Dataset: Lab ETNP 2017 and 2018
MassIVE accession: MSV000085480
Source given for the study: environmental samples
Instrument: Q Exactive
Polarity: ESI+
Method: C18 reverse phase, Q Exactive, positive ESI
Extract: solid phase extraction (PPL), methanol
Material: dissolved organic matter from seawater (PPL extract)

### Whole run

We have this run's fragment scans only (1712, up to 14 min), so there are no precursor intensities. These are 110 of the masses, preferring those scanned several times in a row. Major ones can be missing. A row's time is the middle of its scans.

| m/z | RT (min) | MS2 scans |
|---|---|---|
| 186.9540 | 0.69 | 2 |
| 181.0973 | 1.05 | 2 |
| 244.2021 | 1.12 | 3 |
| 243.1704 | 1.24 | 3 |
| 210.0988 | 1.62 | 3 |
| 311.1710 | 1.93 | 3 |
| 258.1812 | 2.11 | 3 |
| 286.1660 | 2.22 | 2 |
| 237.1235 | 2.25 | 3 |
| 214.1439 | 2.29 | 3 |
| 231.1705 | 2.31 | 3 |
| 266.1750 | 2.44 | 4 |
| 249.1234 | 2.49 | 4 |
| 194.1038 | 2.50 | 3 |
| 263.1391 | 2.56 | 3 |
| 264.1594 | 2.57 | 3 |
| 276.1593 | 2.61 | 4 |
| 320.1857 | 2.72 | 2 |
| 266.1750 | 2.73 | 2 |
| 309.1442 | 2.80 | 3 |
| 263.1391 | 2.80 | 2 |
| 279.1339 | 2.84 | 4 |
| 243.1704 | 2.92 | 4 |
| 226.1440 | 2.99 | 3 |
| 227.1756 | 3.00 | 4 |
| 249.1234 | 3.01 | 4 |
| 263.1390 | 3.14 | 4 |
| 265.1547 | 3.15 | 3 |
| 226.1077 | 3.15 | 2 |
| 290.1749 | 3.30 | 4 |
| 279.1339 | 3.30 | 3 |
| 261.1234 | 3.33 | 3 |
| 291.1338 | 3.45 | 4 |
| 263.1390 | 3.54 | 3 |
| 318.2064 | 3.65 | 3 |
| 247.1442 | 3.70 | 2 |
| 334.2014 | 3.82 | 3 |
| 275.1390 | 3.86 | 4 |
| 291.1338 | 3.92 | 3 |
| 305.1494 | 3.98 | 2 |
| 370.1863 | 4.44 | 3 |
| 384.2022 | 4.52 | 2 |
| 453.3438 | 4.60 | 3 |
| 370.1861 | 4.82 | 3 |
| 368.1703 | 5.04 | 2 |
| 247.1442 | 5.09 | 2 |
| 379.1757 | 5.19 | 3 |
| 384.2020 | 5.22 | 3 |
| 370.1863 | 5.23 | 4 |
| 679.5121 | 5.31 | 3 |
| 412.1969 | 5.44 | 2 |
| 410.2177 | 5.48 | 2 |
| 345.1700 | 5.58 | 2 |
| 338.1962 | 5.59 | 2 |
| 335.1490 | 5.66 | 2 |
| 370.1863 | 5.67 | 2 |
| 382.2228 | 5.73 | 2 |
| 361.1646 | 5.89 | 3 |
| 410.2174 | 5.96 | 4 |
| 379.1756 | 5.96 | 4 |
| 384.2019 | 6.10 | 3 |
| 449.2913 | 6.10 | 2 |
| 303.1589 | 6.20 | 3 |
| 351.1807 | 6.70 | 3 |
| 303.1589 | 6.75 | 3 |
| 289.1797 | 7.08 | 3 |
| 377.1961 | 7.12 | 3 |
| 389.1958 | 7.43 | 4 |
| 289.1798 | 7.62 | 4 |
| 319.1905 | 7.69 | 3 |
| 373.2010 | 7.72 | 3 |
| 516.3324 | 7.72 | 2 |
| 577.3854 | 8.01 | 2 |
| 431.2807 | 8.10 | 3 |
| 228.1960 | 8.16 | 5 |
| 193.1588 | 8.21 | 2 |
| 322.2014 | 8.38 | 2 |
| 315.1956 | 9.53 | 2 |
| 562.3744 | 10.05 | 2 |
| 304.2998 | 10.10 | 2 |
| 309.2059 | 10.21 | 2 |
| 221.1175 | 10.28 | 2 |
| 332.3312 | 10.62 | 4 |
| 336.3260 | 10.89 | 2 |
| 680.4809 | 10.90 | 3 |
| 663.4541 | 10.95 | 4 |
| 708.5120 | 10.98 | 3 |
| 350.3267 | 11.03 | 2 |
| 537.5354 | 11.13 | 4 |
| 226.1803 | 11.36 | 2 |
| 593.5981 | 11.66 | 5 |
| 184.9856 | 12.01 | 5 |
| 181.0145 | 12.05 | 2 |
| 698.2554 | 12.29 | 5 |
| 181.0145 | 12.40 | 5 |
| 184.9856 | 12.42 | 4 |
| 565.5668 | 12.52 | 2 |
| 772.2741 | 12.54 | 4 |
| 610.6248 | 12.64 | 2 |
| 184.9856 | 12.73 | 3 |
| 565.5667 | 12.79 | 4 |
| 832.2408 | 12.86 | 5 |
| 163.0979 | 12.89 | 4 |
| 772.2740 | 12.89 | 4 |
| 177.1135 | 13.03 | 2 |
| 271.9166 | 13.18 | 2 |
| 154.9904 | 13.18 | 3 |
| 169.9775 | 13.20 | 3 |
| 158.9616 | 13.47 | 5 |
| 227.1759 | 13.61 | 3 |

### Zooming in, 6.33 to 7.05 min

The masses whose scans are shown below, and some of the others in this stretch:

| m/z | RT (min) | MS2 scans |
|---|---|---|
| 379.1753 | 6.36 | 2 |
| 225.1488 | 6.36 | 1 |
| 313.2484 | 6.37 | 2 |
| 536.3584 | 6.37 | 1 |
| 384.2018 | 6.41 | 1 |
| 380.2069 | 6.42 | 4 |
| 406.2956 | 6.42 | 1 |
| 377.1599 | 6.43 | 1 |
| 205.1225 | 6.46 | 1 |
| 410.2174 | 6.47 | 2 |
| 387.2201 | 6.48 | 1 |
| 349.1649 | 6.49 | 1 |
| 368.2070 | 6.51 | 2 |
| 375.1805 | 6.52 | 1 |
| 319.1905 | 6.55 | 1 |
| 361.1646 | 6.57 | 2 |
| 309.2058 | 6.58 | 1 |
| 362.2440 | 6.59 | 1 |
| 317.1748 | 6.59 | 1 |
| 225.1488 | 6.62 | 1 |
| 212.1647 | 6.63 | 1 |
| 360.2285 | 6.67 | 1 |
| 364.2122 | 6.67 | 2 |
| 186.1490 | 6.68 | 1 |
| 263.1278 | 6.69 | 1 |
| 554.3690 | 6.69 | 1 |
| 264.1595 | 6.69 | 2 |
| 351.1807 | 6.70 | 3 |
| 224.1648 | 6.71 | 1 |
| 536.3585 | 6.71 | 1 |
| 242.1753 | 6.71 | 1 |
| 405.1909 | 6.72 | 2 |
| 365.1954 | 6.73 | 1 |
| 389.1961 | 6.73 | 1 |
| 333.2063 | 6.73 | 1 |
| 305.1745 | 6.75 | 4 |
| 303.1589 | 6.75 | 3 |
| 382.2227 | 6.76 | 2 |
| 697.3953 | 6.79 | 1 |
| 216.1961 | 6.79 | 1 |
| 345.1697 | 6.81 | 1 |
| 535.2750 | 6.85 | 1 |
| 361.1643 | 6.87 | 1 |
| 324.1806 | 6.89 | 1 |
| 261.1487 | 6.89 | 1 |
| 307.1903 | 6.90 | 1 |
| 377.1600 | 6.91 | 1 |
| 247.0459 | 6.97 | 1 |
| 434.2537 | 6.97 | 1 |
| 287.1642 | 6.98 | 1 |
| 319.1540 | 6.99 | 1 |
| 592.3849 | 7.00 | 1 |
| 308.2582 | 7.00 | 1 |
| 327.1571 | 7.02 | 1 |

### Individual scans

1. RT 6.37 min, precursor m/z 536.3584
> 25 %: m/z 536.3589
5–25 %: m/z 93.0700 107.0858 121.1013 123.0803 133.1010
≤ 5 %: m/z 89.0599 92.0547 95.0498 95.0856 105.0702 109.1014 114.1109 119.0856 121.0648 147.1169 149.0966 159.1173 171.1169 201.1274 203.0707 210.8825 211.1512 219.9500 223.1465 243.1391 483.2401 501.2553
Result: Ion formula probably C30H50NO7+. (p = 0.81).
Peak formulas, by exact mass: 93.0700: C7H9+; 95.0498: C6H7O+; 95.0856: C7H11+; 105.0702: C8H9+; 107.0858: C8H11+; 109.1014: C8H13+; 119.0856: C9H11+; 121.0648: C8H9O+; 121.1013: C9H13+; 123.0803: C8H11O+; 133.1010: C10H13+; 147.1169: C11H15+; 149.0966: C10H13O+; 159.1173: C12H15+; 171.1169: C13H15+; 201.1274: C14H17O+; 203.0707: C12H11O3+; 536.3589: C30H50NO7+ (precursor)

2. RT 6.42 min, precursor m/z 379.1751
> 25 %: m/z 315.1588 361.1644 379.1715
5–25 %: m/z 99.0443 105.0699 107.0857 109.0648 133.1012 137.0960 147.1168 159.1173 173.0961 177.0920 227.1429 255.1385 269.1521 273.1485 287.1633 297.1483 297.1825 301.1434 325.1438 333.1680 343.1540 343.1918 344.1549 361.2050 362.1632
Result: Mass differences fit H2O to 361.1644, 2 H2O to 343.1540, 3 H2O to 325.1438, CH2O2 + H2O to 315.1588. Low-mass fragments fit 159.1173 C12H15+, 147.1168 C11H15+, 137.0960 C9H13O+, 133.1012 C10H13+, 109.0648 C7H9O+, 107.0857 C8H11+, 105.0699 C8H9+, 99.0443 C5H7O2+.

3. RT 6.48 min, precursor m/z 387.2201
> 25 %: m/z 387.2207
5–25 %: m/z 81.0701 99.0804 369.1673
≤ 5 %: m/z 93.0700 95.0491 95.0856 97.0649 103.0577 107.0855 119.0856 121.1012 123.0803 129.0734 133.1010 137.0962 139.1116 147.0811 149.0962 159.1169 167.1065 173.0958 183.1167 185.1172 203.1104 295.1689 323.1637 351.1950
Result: Low-mass fragments fit 159.1169 C12H15+, 149.0962 C10H13O+, 139.1116 C9H15O+, 137.0962 C9H13O+, 133.1010 C10H13+, 123.0803 C8H11O+, 121.1012 C9H13+, 119.0856 C9H11+, 107.0855 C8H11+, 99.0804 C6H11O+, 97.0649 C6H9O+, 95.0856 C7H11+, 95.0491 C6H7O+, 93.0700 C7H9+, 81.0701 C6H9+.

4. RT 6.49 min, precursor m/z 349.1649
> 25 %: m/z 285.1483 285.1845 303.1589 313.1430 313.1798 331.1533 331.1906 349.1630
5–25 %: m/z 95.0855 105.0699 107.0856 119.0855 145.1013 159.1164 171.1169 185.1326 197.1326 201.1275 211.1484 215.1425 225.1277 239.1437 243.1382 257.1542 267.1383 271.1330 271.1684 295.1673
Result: C19H25O6+; most likely C19H24O6 as [M+H]+. No structure assigned. (p = 0.87).
Peak formulas, by exact mass: 95.0855: C7H11+; 105.0699: C8H9+; 107.0856: C8H11+; 119.0855: C9H11+; 145.1013: C11H13+; 159.1164: C12H15+; 171.1169: C13H15+; 185.1326: C14H17+; 197.1326: C15H17+; 201.1275: C14H17O+; 211.1484: C16H19+; 215.1425: C15H19O+; 225.1277: C16H17O+; 239.1437: C17H19O+; 243.1382: C16H19O2+; 257.1542: C17H21O2+ (C2H4O4 lost); 267.1383: C18H19O2+; 271.1330: C17H19O3+ (C2H6O3 lost); 271.1684: C18H23O2+ (CH2O4 lost); 285.1483: C18H21O3+ (CH2O2 + H2O lost); 303.1589: C18H23O4+ (CH2O2 lost); 313.1430: C19H21O4+ (2 H2O lost); 331.1533: C19H23O5+ (H2O lost); 349.1630: C19H25O6+ (precursor)

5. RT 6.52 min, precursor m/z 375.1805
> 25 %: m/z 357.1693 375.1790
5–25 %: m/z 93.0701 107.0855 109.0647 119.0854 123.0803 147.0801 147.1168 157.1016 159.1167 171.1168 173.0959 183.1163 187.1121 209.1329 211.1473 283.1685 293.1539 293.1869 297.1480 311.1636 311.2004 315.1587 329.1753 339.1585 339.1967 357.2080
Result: C21H27O6+; most likely C21H26O6 as [M+H]+. No structure assigned. (p = 0.83).
Candidates for C21H26O6 [M+H]+, with the chance of each: CC12OCC3OC(=O)C4CC=C5CC(O)CCC5(C)C4CC=C(C(=O)O1)C32: 6%; C=C1C=C(C)C2CC3OC(=O)CC4C(=C)C(O)C5(O)OCC34C5C2(C)C1O: 4%; not listed: 90%
Peak formulas, by exact mass: 93.0701: C7H9+; 107.0855: C8H11+; 109.0647: C7H9O+; 119.0854: C9H11+; 123.0803: C8H11O+; 147.0801: C10H11O+; 147.1168: C11H15+; 157.1016: C12H13+; 159.1167: C12H15+; 171.1168: C13H15+; 173.0959: C12H13O+; 183.1163: C14H15+; 187.1121: C13H15O+; 209.1329: C16H17+; 211.1473: C16H19+; 283.1685: C19H23O2+ (C2H4O4 lost); 293.1539: C20H21O2+; 297.1480: C19H21O3+ (C2H6O3 lost); 311.1636: C20H23O3+ (CH2O2 + H2O lost); 315.1587: C19H23O4+ (C2H4O2 lost); 329.1753: C20H25O4+ (CH2O2 lost); 339.1585: C21H23O4+ (2 H2O lost); 357.1693: C21H25O5+ (H2O lost); 375.1790: C21H27O6+ (precursor)

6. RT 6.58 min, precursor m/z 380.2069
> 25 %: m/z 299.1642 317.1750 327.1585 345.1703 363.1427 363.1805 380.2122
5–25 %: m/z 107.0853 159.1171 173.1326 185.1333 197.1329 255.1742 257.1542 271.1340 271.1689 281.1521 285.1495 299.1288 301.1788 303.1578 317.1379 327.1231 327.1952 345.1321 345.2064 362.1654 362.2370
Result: C20H30NO6+; most likely C20H26O6 as [M+NH4]+. No structure assigned. (p = 0.96).
Peak formulas, by exact mass: 107.0853: C8H11+; 159.1171: C12H15+; 173.1326: C13H17+; 185.1333: C14H17+; 197.1329: C15H17+; 255.1742: C18H23O+; 257.1542: C17H21O2+; 271.1340: C17H19O3+; 271.1689: C18H23O2+; 285.1495: C18H21O3+; 299.1288: C18H19O4+; 299.1642: C19H23O3+; 301.1788: C19H25O3+ (CH5NO3 lost); 317.1379: C18H21O5+; 317.1750: C19H25O4+ (CH5NO2 lost); 327.1585: C20H23O4+ (2 H2O + NH3 lost); 345.1703: C20H25O5+ (H2O + NH3 lost); 363.1805: C20H27O6+ (NH3 lost)

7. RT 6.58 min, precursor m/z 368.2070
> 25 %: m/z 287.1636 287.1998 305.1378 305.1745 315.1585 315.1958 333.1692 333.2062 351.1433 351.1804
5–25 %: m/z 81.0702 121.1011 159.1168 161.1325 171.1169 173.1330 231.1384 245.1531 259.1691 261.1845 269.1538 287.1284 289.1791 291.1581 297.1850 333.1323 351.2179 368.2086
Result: C19H30NO6+; most likely C19H26O6 as [M+NH4]+. No structure assigned. (p = 0.95).
Peak formulas, by exact mass: 81.0702: C6H9+; 121.1011: C9H13+; 159.1168: C12H15+; 161.1325: C12H17+; 171.1169: C13H15+; 173.1330: C13H17+; 231.1384: C15H19O2+; 245.1531: C16H21O2+; 259.1691: C17H23O2+; 261.1845: C17H25O2+; 269.1538: C18H21O2+; 287.1284: C17H19O4+; 287.1636: C18H23O3+; 289.1791: C18H25O3+ (CH5NO3 lost); 291.1581: C17H23O4+ (C2H7NO2 lost); 305.1378: C17H21O5+; 305.1745: C18H25O4+ (CH5NO2 lost); 315.1585: C19H23O4+ (2 H2O + NH3 lost); 333.1692: C19H25O5+ (H2O + NH3 lost); 351.1804: C19H27O6+ (NH3 lost); 368.2086: C19H30NO6+ (precursor)

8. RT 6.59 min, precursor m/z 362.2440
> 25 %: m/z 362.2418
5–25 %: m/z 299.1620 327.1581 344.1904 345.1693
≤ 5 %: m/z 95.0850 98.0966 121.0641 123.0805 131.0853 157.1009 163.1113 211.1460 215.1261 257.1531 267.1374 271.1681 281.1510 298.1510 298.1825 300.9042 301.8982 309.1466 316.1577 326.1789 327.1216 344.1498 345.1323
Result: Low-mass fragments fit 157.1009 C12H13+, 131.0853 C10H11+, 123.0805 C8H11O+, 98.0966 C6H12N+, 95.0850 C7H11+.

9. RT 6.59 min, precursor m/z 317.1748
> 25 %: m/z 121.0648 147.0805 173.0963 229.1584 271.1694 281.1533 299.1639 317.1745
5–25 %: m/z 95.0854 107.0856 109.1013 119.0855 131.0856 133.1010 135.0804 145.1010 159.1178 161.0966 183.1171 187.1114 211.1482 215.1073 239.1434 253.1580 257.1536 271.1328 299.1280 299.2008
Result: The ion is C19H25O4+. (p = 1.00).
Peak formulas, by exact mass: 95.0854: C7H11+; 107.0856: C8H11+; 109.1013: C8H13+; 119.0855: C9H11+; 121.0648: C8H9O+; 131.0856: C10H11+; 133.1010: C10H13+; 135.0804: C9H11O+; 145.1010: C11H13+; 147.0805: C10H11O+; 159.1178: C12H15+; 161.0966: C11H13O+; 173.0963: C12H13O+; 183.1171: C14H15+; 187.1114: C13H15O+; 211.1482: C16H19+; 215.1073: C14H15O2+; 229.1584: C16H21O+ (C3H4O3 lost); 239.1434: C17H19O+ (C2H6O3 lost); 253.1580: C18H21O+ (CH2O2 + H2O lost); 257.1536: C17H21O2+ (C2H4O2 lost); 271.1328: C17H19O3+ (C2H6O lost); 271.1694: C18H23O2+ (CH2O2 lost); 281.1533: C19H21O2+ (2 H2O lost); 299.1639: C19H23O3+ (H2O lost); 317.1745: C19H25O4+ (precursor)

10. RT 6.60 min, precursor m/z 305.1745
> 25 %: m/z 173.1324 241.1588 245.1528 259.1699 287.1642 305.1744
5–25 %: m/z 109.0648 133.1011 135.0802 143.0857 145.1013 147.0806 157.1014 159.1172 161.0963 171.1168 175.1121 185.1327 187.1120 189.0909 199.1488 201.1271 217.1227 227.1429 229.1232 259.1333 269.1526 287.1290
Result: The ion is C18H25O4+. (p = 0.99).
Peak formulas, by exact mass: 109.0648: C7H9O+; 133.1011: C10H13+; 135.0802: C9H11O+; 143.0857: C11H11+; 145.1013: C11H13+; 147.0806: C10H11O+; 157.1014: C12H13+; 159.1172: C12H15+; 161.0963: C11H13O+; 171.1168: C13H15+; 173.1324: C13H17+; 175.1121: C12H15O+; 185.1327: C14H17+; 187.1120: C13H15O+; 189.0909: C12H13O2+; 199.1488: C15H19+; 201.1271: C14H17O+; 217.1227: C14H17O2+ (C4H8O2 lost); 227.1429: C16H19O+ (C2H6O3 lost); 229.1232: C15H17O2+ (C3H8O2 lost); 241.1588: C17H21O+ (CH2O2 + H2O lost); 245.1528: C16H21O2+ (C2H4O2 lost); 259.1333: C16H19O3+ (C2H6O lost); 259.1699: C17H23O2+ (CH2O2 lost); 287.1642: C18H23O3+ (H2O lost); 305.1744: C18H25O4+ (precursor)

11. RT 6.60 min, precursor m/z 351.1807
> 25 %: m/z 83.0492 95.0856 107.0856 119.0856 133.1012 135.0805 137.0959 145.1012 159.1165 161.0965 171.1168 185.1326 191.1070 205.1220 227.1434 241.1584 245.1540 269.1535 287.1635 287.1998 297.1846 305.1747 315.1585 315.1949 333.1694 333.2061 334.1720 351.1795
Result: The ion is C19H27O6+. (p = 1.00).
Peak formulas, by exact mass: 83.0492: C5H7O+; 95.0856: C7H11+; 107.0856: C8H11+; 119.0856: C9H11+; 133.1012: C10H13+; 135.0805: C9H11O+; 137.0959: C9H13O+; 145.1012: C11H13+; 159.1165: C12H15+; 161.0965: C11H13O+; 171.1168: C13H15+; 185.1326: C14H17+; 191.1070: C12H15O2+; 205.1220: C13H17O2+; 227.1434: C16H19O+; 241.1584: C17H21O+; 245.1540: C16H21O2+; 269.1535: C18H21O2+; 287.1635: C18H23O3+ (CH2O2 + H2O lost); 305.1747: C18H25O4+ (CH2O2 lost); 315.1585: C19H23O4+ (2 H2O lost); 333.1694: C19H25O5+ (H2O lost); 351.1795: C19H27O6+ (precursor)

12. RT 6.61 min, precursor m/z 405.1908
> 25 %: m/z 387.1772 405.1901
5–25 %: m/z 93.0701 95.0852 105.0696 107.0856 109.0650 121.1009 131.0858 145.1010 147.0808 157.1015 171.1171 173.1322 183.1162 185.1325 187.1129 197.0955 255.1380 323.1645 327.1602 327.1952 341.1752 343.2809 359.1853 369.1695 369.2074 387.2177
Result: C22H29O7+; most likely C22H28O7 as [M+H]+. No structure assigned. (p = 0.84).
Peak formulas, by exact mass: 93.0701: C7H9+; 95.0852: C7H11+; 105.0696: C8H9+; 107.0856: C8H11+; 109.0650: C7H9O+; 121.1009: C9H13+; 131.0858: C10H11+; 145.1010: C11H13+; 147.0808: C10H11O+; 157.1015: C12H13+; 171.1171: C13H15+; 173.1322: C13H17+; 183.1162: C14H15+; 185.1325: C14H17+; 197.0955: C14H13O+; 255.1380: C17H19O2+; 323.1645: C21H23O3+; 327.1602: C20H23O4+ (C2H6O3 lost); 327.1952: C21H27O3+ (CH2O4 lost); 341.1752: C21H25O4+ (CH2O2 + H2O lost); 359.1853: C21H27O5+ (CH2O2 lost); 369.1695: C22H25O5+ (2 H2O lost); 405.1901: C22H29O7+ (precursor)

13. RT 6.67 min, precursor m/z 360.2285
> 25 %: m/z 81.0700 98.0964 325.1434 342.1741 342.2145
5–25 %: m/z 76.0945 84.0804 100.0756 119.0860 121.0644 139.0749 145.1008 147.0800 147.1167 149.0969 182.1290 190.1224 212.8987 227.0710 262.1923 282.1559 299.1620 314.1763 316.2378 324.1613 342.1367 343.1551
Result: Mass differences fit CO2 to 316.2378. Low-mass fragments fit 147.1167 C11H15+, 145.1008 C11H13+, 119.0860 C9H11+, 100.0756 C5H10NO+, 98.0964 C6H12N+, 84.0804 C5H10N+, 81.0700 C6H9+. Commonly read as 84.0804 (lysine or pipecolate immonium), though other structures fit.

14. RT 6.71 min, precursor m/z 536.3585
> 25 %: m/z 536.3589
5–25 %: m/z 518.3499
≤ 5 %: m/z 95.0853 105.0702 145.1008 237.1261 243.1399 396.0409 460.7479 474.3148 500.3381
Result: Ion formula probably C30H50NO7+.

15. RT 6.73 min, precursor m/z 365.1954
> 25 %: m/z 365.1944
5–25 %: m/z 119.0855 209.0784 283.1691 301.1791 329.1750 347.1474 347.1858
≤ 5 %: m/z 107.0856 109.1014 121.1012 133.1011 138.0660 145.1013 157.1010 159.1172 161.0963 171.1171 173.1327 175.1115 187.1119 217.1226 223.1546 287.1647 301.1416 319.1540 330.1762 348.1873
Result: Ion formula probably C20H29O6+. (p = 0.86).
Peak formulas, by exact mass: 107.0856: C8H11+; 109.1014: C8H13+; 119.0855: C9H11+; 121.1012: C9H13+; 133.1011: C10H13+; 145.1013: C11H13+; 157.1010: C12H13+; 159.1172: C12H15+; 161.0963: C11H13O+; 171.1171: C13H15+; 173.1327: C13H17+; 175.1115: C12H15O+; 187.1119: C13H15O+; 217.1226: C14H17O2+; 223.1546: C10H23O5+; 283.1691: C19H23O2+; 287.1647: C18H23O3+ (C2H6O3 lost); 301.1791: C19H25O3+ (CH2O2 + H2O lost); 319.1540: C18H23O5+ (C2H6O lost); 329.1750: C20H25O4+ (2 H2O lost); 347.1858: C20H27O5+ (H2O lost); 365.1944: C20H29O6+ (precursor)

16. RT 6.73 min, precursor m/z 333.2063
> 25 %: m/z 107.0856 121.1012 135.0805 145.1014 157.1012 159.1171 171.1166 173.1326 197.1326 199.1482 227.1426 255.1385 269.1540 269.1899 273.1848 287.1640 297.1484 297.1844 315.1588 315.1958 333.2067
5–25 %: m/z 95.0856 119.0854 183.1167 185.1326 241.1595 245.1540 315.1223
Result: The ion is C20H29O4+. (p = 1.00).
Peak formulas, by exact mass: 95.0856: C7H11+; 107.0856: C8H11+; 119.0854: C9H11+; 121.1012: C9H13+; 135.0805: C9H11O+; 145.1014: C11H13+; 157.1012: C12H13+; 159.1171: C12H15+; 171.1166: C13H15+; 173.1326: C13H17+; 183.1167: C14H15+; 185.1326: C14H17+; 197.1326: C15H17+; 199.1482: C15H19+; 227.1426: C16H19O+; 241.1595: C17H21O+ (C3H8O3 lost); 245.1540: C16H21O2+ (C4H8O2 lost); 255.1385: C17H19O2+; 269.1540: C18H21O2+; 269.1899: C19H25O+ (CH2O2 + H2O lost); 273.1848: C18H25O2+ (C2H4O2 lost); 287.1640: C18H23O3+ (C2H6O lost); 297.1844: C20H25O2+ (2 H2O lost); 315.1958: C20H27O3+ (H2O lost); 333.2067: C20H29O4+ (precursor)

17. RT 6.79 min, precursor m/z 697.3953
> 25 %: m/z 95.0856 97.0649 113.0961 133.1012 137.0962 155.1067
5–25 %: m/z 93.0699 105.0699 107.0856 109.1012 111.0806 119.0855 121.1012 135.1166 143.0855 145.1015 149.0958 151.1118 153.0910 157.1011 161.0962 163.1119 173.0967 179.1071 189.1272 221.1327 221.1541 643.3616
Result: Ion formula probably C40H57O10+. (p = 0.72).
Peak formulas, by exact mass: 93.0699: C7H9+; 95.0856: C7H11+; 97.0649: C6H9O+; 105.0699: C8H9+; 107.0856: C8H11+; 109.1012: C8H13+; 111.0806: C7H11O+; 113.0961: C7H13O+; 119.0855: C9H11+; 121.1012: C9H13+; 133.1012: C10H13+; 135.1166: C10H15+; 137.0962: C9H13O+; 143.0855: C11H11+; 145.1015: C11H13+; 149.0958: C10H13O+; 151.1118: C10H15O+; 153.0910: C9H13O2+; 155.1067: C9H15O2+; 157.1011: C12H13+; 161.0962: C11H13O+; 163.1119: C11H15O+; 173.0967: C12H13O+; 179.1071: C11H15O2+; 189.1272: C13H17O+; 221.1327: C17H17+; 221.1541: C14H21O2+; 643.3616: C40H51O7+ (3 H2O lost)

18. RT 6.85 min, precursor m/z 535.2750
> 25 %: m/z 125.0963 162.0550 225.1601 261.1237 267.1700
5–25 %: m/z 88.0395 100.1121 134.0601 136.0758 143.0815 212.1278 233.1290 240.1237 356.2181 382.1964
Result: Low-mass fragments fit 143.0815 C6H11N2O2+, 136.0758 C8H10NO+, 125.0963 C8H13O+, 100.1121 C6H14N+, 88.0395 C3H6NO2+. Commonly read as 136.0758 (tyrosine immonium), though other structures fit.

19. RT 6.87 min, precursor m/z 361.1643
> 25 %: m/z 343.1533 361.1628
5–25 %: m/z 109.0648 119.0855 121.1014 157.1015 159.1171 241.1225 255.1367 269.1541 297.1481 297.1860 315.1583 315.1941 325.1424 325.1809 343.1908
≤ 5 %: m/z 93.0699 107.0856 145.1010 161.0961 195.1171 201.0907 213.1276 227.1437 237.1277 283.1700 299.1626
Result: C20H25O6+; most likely C20H24O6 as [M+H]+. No structure assigned. (p = 0.84).
Peak formulas, by exact mass: 93.0699: C7H9+; 107.0856: C8H11+; 109.0648: C7H9O+; 119.0855: C9H11+; 121.1014: C9H13+; 145.1010: C11H13+; 157.1015: C12H13+; 159.1171: C12H15+; 161.0961: C11H13O+; 195.1171: C15H15+; 201.0907: C13H13O2+; 213.1276: C15H17O+; 227.1437: C16H19O+; 237.1277: C17H17O+; 241.1225: C16H17O2+; 269.1541: C18H21O2+ (C2H4O4 lost); 283.1700: C19H23O2+ (CH2O4 lost); 297.1481: C19H21O3+ (CH2O2 + H2O lost); 315.1583: C19H23O4+ (CH2O2 lost); 325.1424: C20H21O4+ (2 H2O lost); 343.1533: C20H23O5+ (H2O lost); 361.1628: C20H25O6+ (precursor)

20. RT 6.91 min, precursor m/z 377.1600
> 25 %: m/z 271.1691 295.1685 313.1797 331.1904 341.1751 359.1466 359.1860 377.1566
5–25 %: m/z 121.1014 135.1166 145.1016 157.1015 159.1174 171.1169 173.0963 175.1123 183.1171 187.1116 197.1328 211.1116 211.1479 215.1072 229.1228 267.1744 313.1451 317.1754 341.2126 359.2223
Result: Mass differences fit C6H10O5 to 215.1072. Low-mass fragments fit 171.1169 C13H15+, 159.1174 C12H15+, 157.1015 C12H13+, 145.1016 C11H13+, 135.1166 C10H15+, 121.1014 C9H13+.

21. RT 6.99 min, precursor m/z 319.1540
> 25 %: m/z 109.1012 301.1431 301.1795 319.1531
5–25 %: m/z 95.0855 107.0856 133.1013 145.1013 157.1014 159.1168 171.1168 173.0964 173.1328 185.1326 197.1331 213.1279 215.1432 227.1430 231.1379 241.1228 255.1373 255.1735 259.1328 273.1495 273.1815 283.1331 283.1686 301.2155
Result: The ion is C18H23O5+. May be an in-source fragment. (p = 1.00).
Peak formulas, by exact mass: 95.0855: C7H11+; 107.0856: C8H11+; 109.1012: C8H13+; 133.1013: C10H13+; 145.1013: C11H13+; 157.1014: C12H13+; 159.1168: C12H15+; 171.1168: C13H15+; 173.0964: C12H13O+; 173.1328: C13H17+; 185.1326: C14H17+; 197.1331: C15H17+; 213.1279: C15H17O+; 215.1432: C15H19O+; 227.1430: C16H19O+ (C2H4O4 lost); 231.1379: C15H19O2+ (C3H4O3 lost); 241.1228: C16H17O2+ (C2H6O3 lost); 255.1373: C17H19O2+ (CH2O2 + H2O lost); 259.1328: C16H19O3+ (C2H4O2 lost); 273.1495: C17H21O3+ (CH2O2 lost); 283.1331: C18H19O3+ (2 H2O lost); 301.1431: C18H21O4+ (H2O lost); 319.1531: C18H23O5+ (precursor)

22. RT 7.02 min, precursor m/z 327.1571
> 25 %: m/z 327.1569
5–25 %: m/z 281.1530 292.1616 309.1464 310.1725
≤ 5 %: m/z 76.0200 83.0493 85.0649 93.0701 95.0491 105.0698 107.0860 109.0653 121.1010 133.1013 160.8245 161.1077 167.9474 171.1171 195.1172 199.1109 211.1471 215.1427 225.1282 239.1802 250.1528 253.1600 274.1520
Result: Ion formula probably C18H24NaO4+.

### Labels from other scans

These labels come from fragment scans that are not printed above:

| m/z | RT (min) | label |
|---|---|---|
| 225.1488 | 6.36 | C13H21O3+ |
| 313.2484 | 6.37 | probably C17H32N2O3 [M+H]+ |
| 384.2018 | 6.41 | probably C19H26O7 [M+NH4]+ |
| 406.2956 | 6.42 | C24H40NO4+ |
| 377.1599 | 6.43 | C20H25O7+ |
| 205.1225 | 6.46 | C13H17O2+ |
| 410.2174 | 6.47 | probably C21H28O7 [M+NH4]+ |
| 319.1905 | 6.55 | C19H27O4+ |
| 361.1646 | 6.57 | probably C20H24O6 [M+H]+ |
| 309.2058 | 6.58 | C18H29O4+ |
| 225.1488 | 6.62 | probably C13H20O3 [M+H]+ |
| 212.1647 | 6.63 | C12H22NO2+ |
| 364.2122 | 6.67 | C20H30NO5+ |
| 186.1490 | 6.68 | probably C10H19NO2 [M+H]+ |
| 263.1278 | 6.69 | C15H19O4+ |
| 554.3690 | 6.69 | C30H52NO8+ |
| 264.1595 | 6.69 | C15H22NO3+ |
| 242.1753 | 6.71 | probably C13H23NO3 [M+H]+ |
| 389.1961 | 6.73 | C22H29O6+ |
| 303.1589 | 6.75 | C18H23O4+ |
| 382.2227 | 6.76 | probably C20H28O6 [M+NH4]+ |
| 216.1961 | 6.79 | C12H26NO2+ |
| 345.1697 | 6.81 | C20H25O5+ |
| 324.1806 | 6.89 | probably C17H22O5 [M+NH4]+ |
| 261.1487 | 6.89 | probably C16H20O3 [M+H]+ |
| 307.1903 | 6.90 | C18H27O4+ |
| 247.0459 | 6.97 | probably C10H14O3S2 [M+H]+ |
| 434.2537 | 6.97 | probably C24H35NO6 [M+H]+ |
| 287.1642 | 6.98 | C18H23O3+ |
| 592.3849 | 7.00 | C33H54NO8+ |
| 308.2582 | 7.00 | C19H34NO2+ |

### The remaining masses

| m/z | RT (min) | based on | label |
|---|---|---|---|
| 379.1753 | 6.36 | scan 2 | unknown |
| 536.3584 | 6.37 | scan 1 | tentatively C30H50NO7+ |
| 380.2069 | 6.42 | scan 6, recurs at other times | probably C20H26O6 [M+NH4]+ (perhaps background, or a peak's tail) |
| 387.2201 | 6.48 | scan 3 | unknown |
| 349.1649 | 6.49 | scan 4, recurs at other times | probably C19H24O6 [M+H]+ (perhaps background, or a peak's tail) |
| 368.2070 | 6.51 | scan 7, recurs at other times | probably C19H26O6 [M+NH4]+ (perhaps background, or a peak's tail) |
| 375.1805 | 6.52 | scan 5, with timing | probably [M+H-H2O]+ of the molecule that gives 410.2174 (C21H28O7) |
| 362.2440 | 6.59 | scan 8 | unknown |
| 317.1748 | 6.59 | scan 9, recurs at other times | C19H25O4+ (perhaps background, or a peak's tail) |
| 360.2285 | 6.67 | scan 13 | unknown |
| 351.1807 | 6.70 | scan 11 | C19H27O6+ |
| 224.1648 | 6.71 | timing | probably [M+H-H2O]+ of the molecule that gives 242.1753 (C13H23NO3) |
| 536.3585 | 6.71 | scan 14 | tentatively C30H50NO7+ |
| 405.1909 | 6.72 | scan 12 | probably C22H28O7 [M+H]+ |
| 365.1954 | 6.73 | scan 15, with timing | probably [M+H]+ of the molecule that gives 382.2227 (C20H28O6) |
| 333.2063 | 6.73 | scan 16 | C20H29O4+ |
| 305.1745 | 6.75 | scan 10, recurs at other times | C18H25O4+ (perhaps background, or a peak's tail) |
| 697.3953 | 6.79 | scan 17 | tentatively C40H57O10+ |
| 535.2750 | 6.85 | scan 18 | unknown |
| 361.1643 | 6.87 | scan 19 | probably C20H24O6 [M+H]+ |
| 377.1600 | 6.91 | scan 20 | unknown |
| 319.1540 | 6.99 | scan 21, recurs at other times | C18H23O5+ (perhaps background, or a peak's tail) |
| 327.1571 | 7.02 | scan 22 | tentatively C18H24NaO4+ |

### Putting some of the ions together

- At 6.47 min, 2 masses probably come from one molecule, C21H28O7: 410.2174 [M+NH4]+ and 375.1805 [M+H-H2O]+.
- At 6.71 min, 2 masses probably come from one molecule, C13H23NO3: 242.1753 [M+H]+ and 224.1648 [M+H-H2O]+.
- At 6.76 min, 2 masses probably come from one molecule, C20H28O6: 382.2227 [M+NH4]+ and 365.1954 [M+H]+.